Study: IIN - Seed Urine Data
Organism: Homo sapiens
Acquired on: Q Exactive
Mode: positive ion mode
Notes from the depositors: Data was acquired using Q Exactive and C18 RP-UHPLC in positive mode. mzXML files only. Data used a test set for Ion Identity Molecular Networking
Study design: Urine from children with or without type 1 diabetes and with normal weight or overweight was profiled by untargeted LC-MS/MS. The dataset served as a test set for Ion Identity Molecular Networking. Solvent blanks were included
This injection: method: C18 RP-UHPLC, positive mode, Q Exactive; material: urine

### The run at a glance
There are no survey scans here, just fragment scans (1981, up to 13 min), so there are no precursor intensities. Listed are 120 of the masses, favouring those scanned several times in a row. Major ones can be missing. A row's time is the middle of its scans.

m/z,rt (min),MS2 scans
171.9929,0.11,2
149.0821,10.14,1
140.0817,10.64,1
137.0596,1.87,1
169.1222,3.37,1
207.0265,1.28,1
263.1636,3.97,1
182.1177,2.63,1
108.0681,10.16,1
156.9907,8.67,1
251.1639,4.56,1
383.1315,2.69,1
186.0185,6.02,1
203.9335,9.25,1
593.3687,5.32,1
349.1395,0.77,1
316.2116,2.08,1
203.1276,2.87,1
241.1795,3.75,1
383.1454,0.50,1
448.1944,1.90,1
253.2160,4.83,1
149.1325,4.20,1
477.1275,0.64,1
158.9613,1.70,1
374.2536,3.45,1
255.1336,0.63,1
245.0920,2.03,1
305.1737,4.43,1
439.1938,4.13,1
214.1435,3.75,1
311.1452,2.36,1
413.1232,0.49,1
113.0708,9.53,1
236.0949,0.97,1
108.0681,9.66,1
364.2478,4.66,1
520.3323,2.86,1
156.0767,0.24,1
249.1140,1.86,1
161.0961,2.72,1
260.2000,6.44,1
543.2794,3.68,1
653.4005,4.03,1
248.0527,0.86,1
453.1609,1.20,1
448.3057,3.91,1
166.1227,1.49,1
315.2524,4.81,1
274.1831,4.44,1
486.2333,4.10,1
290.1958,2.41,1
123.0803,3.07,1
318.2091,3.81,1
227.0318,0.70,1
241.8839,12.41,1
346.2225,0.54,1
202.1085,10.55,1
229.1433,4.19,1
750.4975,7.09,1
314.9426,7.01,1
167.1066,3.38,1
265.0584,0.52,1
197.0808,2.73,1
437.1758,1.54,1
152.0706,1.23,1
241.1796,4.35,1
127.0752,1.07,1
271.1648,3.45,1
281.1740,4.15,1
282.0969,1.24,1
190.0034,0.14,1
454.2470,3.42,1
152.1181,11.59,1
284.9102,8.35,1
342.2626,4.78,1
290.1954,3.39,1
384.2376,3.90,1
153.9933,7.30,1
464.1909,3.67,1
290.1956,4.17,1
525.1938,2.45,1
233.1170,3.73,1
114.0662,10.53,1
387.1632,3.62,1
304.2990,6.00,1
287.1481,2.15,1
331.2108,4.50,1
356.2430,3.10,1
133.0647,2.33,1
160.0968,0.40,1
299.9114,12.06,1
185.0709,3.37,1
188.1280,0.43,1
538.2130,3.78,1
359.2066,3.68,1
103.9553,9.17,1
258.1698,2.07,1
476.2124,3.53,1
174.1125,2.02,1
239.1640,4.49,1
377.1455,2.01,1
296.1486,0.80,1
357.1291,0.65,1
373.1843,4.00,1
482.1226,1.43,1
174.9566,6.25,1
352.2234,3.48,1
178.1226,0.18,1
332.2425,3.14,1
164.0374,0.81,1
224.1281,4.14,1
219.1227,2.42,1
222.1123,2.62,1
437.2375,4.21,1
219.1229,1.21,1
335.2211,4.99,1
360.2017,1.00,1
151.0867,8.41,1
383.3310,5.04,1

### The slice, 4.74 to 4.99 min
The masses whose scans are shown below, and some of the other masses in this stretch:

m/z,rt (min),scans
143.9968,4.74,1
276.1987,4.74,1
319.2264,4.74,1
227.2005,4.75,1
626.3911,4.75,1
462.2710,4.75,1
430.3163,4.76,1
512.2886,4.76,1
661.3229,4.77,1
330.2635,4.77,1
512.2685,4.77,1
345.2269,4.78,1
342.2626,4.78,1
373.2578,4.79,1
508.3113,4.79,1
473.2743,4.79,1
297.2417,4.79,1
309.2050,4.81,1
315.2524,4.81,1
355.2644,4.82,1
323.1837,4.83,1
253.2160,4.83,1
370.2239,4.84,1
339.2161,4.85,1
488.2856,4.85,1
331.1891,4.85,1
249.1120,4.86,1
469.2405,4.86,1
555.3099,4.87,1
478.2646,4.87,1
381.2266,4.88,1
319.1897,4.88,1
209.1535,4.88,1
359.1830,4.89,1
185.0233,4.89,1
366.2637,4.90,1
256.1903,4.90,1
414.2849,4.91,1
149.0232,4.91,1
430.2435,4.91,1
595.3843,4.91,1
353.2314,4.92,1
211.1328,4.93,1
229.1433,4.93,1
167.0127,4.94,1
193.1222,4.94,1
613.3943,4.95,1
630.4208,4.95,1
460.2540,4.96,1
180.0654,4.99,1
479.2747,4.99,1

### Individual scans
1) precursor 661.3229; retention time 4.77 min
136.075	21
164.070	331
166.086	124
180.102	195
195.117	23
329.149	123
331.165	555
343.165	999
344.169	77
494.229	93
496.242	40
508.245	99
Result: Peaks explained: 343.165 C19H23N2O4+, 331.165 C18H23N2O4+, 180.102 C10H14NO2+, 164.070 C9H10NO2+. Ion formula C36H45N4O8+; adduct and structure open. Likely class: Tetrapyrroles and derivatives.

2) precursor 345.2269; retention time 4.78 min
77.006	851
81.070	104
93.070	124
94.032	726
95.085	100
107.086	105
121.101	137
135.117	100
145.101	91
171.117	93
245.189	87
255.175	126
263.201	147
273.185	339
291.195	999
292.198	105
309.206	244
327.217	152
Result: Precursor loses H2O to 327.217, 2 H2O to 309.206, 3 H2O to 291.195. Fragments: 309.206 C18H29O4+, 291.195 C18H27O3+, 273.185 C18H25O2+. Ion C18H33O6+, likely [M+H]+ of C18H32O6; structure open.

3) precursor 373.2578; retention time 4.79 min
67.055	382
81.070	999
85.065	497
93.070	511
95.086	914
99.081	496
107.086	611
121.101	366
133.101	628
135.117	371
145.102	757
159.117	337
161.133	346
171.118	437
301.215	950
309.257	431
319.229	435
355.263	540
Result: Fragments: 145.102 C11H13+, 133.101 C10H13+, 107.086 C8H11+, 95.086 C7H11+, 93.070 C7H9+, 81.070 C6H9+. Ion C20H37O6+, likely [M+H]+ of C20H36O6; structure open.

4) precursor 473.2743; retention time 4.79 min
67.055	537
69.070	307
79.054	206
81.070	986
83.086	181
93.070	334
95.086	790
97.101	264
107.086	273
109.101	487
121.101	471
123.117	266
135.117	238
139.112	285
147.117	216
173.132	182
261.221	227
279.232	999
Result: Fragments: 279.232 C18H31O2+, 95.086 C7H11+, 81.070 C6H9+, 67.055 C5H7+. Best ion formula, uncertain: C24H41O9+.

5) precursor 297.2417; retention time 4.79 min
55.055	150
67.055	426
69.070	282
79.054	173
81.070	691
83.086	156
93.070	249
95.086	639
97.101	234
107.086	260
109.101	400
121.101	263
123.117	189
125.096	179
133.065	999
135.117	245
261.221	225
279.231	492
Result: Assigned product ions: 279.231 C18H31O2+, 133.065 C9H9O+, 95.086 C7H11+, 81.070 C6H9+. Ion formula C18H33O3+; adduct and structure open. Possibly formed in the source.

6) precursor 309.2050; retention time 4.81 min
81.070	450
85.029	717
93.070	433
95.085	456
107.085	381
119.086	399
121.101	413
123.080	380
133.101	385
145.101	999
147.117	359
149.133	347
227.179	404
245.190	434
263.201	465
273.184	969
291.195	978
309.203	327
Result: Appears at about the same time as scan 2, and the two masses fit one molecule, C18H32O6, as [M+H]+ there and [M+H-2H2O]+ here. That would make the ion C18H29O4+.

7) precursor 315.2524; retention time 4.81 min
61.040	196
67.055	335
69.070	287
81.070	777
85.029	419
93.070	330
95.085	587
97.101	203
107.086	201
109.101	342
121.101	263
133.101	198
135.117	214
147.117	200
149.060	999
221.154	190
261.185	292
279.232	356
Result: Precursor loses 2 H2O to 279.232. Ion C18H35O4+, likely [M+H]+ of C18H34O4; structure open.

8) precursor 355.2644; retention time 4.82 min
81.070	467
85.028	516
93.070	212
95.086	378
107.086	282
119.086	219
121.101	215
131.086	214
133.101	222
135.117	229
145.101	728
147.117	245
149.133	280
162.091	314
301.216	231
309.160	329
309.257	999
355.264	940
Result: Assigned ions: 309.257 C23H33+, 145.101 C11H13+. Best ion formula, uncertain: C24H35O2+.

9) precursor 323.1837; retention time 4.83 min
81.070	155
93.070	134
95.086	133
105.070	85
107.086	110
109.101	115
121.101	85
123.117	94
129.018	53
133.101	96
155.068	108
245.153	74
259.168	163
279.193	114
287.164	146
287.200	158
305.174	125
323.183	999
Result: Precursor loses H2O to 305.174, CH2O2 + H2O to 259.168. By mass alone: 109.101 C8H13+, 107.086 C8H11+, 95.086 C7H11+, 93.070 C7H9+, 81.070 C6H9+.

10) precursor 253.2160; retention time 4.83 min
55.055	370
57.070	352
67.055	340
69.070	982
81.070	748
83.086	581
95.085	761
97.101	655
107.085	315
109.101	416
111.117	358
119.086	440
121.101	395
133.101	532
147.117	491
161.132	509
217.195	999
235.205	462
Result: Fragments: 217.195 C16H25+, 97.101 C7H13+, 95.085 C7H11+, 83.086 C6H11+, 81.070 C6H9+, 69.070 C5H9+. Ion formula C16H29O2+; adduct and structure open. Likely class: Fatty Acyls.

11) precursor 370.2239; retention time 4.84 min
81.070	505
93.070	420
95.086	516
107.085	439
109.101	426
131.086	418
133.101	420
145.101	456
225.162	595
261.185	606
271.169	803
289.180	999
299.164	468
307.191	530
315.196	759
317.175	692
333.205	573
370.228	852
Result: Best ion formula, uncertain: C19H32NO6+. A better scan would help confirm this.

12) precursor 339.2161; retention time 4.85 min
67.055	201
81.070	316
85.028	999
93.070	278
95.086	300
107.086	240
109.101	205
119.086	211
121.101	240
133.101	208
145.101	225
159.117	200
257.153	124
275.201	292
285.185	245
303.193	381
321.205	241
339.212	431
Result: Fragments: 275.201 C18H27O2+, 95.086 C7H11+, 85.028 C4H5O2+, 81.070 C6H9+. Ion formula C19H31O5+; adduct and structure open.

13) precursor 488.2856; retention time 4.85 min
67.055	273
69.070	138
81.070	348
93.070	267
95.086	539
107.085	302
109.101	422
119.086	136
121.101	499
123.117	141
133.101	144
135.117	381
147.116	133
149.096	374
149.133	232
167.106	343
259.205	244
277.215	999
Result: Assigned ions: 277.215 C18H29O2+, 121.101 C9H13+, 95.086 C7H11+. Ion C24H42NO9+, likely [M+NH4]+ of C24H38O9; structure open.

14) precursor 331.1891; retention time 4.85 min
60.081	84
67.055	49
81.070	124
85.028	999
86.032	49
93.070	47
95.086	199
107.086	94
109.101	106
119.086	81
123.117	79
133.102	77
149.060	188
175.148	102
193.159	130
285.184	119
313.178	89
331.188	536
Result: Precursor loses CH2O2 to 285.184. Tentative formulas, best first: C20H27O4+ 0.85. If C20H27O4+: assigned ions: 95.086 C7H11+, 85.028 C4H5O2+.

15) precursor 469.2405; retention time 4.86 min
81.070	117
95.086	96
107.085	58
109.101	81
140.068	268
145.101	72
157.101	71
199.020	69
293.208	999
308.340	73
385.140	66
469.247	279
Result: Precursor loses C6H8O6 to 293.208. Fragment formulas: 293.208 C16H30NaO3+, 109.101 C8H13+, 95.086 C7H11+, 81.070 C6H9+. Ion C22H38NaO9+, likely [M+Na]+ of C22H38O9; structure open.

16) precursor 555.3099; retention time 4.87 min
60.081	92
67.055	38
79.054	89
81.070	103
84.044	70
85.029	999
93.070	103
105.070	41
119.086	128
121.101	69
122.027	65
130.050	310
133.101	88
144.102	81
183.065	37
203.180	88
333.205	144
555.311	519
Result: Tentative formulas, best first: C28H47N2O7S+ 0.60. If C28H47N2O7S+: assigned ions: 333.205 C20H29O4+, 130.050 C5H8NO3+, 119.086 C9H11+, 93.070 C7H9+, 85.029 C4H5O2+, 81.070 C6H9+.

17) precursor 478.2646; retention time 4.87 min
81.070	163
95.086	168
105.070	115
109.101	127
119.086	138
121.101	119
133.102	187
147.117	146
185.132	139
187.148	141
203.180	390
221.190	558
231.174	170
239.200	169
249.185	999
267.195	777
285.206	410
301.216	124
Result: Peaks explained: 285.206 C16H29O4+, 267.195 C16H27O3+, 249.185 C16H25O2+, 221.190 C15H25O+, 203.180 C15H23+, 133.102 C10H13+. Ion C22H40NO10+, likely [M+NH4]+ of C22H36O10; structure open.

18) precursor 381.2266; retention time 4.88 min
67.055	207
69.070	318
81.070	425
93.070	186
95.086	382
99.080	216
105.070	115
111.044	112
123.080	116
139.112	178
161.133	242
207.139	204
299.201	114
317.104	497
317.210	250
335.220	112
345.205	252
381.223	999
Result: Precursor loses 2 H2O to 345.205, CH2O2 + H2O to 317.210. By mass alone: 161.133 C12H17+, 99.080 C6H11O+, 95.086 C7H11+, 81.070 C6H9+, 69.070 C5H9+.

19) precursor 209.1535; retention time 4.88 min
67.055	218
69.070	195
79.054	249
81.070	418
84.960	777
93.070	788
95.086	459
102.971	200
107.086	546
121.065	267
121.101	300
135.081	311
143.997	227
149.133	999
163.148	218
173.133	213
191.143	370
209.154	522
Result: Peaks explained: 149.133 C11H17+, 107.086 C8H11+, 93.070 C7H9+. Ion formula C13H21O2+; adduct and structure open.

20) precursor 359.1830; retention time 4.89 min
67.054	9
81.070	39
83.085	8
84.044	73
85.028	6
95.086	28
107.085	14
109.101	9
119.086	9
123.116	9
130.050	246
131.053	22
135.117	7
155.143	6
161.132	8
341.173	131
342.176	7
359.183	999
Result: Precursor loses H2O to 341.173. Best ion formula, uncertain: C19H28NaO5+. A better scan would help confirm this.

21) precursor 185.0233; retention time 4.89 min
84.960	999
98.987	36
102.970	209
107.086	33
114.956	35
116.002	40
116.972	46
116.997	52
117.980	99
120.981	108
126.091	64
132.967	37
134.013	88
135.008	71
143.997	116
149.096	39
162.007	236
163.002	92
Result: Probably not a sample metabolite as such: calcium adduct ion, CaC5H9N2O3+.

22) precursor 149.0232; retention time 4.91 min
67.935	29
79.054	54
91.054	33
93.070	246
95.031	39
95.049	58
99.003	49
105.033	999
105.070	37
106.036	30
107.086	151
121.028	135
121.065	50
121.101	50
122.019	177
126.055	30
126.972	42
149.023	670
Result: Assigned ions: 121.028 C7H5O2+, 105.033 C7H5O+. Ion formula C8H5O3+; adduct and structure open.

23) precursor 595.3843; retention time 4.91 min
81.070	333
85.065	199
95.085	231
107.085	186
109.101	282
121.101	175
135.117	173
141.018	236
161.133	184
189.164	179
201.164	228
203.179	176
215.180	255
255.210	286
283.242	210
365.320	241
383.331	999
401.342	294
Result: Ion formula C33H55O9+; adduct and structure open. Likely class: Steroids and steroid derivatives.

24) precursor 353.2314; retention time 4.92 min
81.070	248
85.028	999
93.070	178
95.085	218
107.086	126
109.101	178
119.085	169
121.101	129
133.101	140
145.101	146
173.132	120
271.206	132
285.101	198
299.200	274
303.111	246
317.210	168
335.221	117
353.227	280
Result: Precursor loses H2O to 335.221, 2 H2O to 317.210, 3 H2O to 299.200. Best ion formula, uncertain: C20H33O5+. A better scan would help confirm this.

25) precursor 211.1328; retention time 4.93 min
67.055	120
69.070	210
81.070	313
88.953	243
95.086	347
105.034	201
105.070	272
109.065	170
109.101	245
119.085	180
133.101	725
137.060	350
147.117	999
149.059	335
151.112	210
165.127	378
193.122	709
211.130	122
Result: Fragments: 193.122 C12H17O2+, 165.127 C11H17O+, 147.117 C11H15+, 133.101 C10H13+. Ion formula C12H19O3+; adduct and structure open.

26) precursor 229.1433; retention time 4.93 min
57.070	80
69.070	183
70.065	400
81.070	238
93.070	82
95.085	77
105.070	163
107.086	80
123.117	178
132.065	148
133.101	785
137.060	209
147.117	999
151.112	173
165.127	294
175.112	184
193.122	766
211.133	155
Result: Precursor loses H2O to 211.133, 2 H2O to 193.122, 3 H2O to 175.112, CH2O2 + H2O to 165.127. By mass alone: 165.127 C11H17O+, 123.117 C9H15+, 81.070 C6H9+, 70.065 C4H8N+, 69.070 C5H9+. Commonly read as 70.065 (proline immonium), though other structures fit.

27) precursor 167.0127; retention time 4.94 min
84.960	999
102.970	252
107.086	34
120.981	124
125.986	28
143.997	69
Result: Reads as inorganic or metal-containing ion.

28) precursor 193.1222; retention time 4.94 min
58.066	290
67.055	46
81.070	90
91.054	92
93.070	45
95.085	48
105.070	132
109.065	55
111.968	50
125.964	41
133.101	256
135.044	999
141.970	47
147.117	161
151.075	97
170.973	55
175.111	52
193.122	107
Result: Precursor loses CH2O2 to 147.117, C2H4O2 to 133.101. [M+H-H2O]+ of C12H18O3; probably Jasmonic acid, CCC=CCC1C(=O)CCC1CC(=O)O or a near isomer. A better scan would help confirm this.
Possible structures for C12H18O3 [M+H-H2O]+ (probability):
Jasmonic acid, CCC=CCC1C(=O)CCC1CC(=O)O (0.44)
other (0.56)

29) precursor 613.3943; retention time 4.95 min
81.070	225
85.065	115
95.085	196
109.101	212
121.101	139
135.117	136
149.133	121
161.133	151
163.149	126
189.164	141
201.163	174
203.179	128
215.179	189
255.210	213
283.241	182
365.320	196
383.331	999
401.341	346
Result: Fragments: 401.341 C27H45O2+, 383.331 C27H43O+, 81.070 C6H9+. Ion C33H57O10+, likely [M+H]+ of C33H56O10; structure open. Likely class: Steroids and steroid derivatives.

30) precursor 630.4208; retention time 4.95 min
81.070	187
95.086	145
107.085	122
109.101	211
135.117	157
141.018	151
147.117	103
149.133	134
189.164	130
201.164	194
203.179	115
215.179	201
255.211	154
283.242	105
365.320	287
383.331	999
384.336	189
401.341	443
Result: Elutes with scan 29, and together they fit one molecule, C33H56O10, as [M+H]+ there and [M+NH4]+ here. So this ion is probably C33H60NO10+.

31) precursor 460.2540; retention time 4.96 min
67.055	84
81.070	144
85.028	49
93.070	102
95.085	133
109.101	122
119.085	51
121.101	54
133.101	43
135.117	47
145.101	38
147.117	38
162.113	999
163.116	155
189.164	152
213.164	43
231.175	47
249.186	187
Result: Ion formula C22H38NO9+; adduct and structure open. A better scan would help confirm this.

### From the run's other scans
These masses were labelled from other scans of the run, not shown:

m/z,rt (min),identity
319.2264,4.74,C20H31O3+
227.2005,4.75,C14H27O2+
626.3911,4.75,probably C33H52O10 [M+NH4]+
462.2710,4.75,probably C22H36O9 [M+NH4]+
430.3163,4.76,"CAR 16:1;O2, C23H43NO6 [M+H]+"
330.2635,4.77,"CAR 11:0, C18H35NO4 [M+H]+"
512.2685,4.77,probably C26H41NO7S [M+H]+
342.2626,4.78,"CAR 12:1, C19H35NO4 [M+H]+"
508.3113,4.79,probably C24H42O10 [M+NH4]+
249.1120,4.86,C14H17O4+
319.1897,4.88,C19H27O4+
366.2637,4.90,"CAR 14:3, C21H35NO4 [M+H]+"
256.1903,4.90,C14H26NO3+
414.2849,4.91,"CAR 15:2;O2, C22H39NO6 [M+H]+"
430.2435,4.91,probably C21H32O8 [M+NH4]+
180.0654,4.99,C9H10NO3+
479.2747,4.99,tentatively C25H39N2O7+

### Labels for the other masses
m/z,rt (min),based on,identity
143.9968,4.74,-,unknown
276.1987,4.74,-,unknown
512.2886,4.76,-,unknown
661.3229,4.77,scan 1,C36H45N4O8+
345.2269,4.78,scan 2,probably C18H32O6 [M+H]+
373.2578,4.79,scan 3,probably C20H36O6 [M+H]+
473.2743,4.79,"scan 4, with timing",probably [M+H-H2O]+ of the molecule that gives 508.3113 (C24H42O10)
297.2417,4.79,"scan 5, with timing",probably [M+H-H2O]+ of the molecule that gives 315.2524 (C18H34O4)
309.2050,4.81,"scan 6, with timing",probably [M+H-2H2O]+ of the molecule that gives 345.2269 (C18H32O6)
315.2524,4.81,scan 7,probably C18H34O4 [M+H]+
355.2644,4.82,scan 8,tentatively C24H35O2+
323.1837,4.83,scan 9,unknown
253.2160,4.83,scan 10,C16H29O2+
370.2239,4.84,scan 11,tentatively C19H32NO6+
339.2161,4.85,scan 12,C19H31O5+
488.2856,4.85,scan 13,probably C24H38O9 [M+NH4]+
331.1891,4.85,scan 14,unknown
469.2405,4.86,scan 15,probably C22H38O9 [M+Na]+
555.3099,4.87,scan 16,unknown
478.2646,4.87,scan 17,probably C22H36O10 [M+NH4]+
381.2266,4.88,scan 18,unknown
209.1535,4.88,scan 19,C13H21O2+
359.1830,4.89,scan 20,tentatively C19H28NaO5+
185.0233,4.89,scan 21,probably a calcium adduct ion
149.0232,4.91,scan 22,C8H5O3+
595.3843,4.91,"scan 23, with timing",probably [M+H-H2O]+ of the molecule that gives 613.3943 (C33H56O10)
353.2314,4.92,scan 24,tentatively C20H33O5+
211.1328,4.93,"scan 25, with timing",probably [M+H]+ of the molecule that gives 193.1222 (likely Jasmonic acid or an isomer)
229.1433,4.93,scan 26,unknown
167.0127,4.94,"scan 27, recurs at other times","probably an inorganic or metal-containing ion (perhaps background, or a peak's tail)"
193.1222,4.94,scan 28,"likely Jasmonic acid or an isomer, C12H18O3 [M+H-H2O]+"
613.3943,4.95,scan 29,probably C33H56O10 [M+H]+
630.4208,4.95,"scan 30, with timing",probably [M+NH4]+ of the molecule that gives 613.3943 (C33H56O10)
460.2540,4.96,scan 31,probably C22H38NO9+

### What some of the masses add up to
- At 4.78 min, 2 masses probably come from one molecule, C18H32O6: 345.2269 [M+H]+ and 309.2050 [M+H-2H2O]+.
- At 4.79 min, 2 masses probably come from one molecule, C24H42O10: 508.3113 [M+NH4]+ and 473.2743 [M+H-H2O]+.
- At 4.81 min, 2 masses probably come from one molecule, C18H34O4: 315.2524 [M+H]+ and 297.2417 [M+H-H2O]+.
- At 4.94 min, 2 masses probably come from one molecule, likely Jasmonic acid or an isomer (C12H18O3): 193.1222 [M+H-H2O]+ and 211.1328 [M+H]+.
- At 4.95 min, 3 masses probably come from one molecule, C33H56O10: 613.3943 [M+H]+, 630.4208 [M+NH4]+ and 595.3843 [M+H-H2O]+.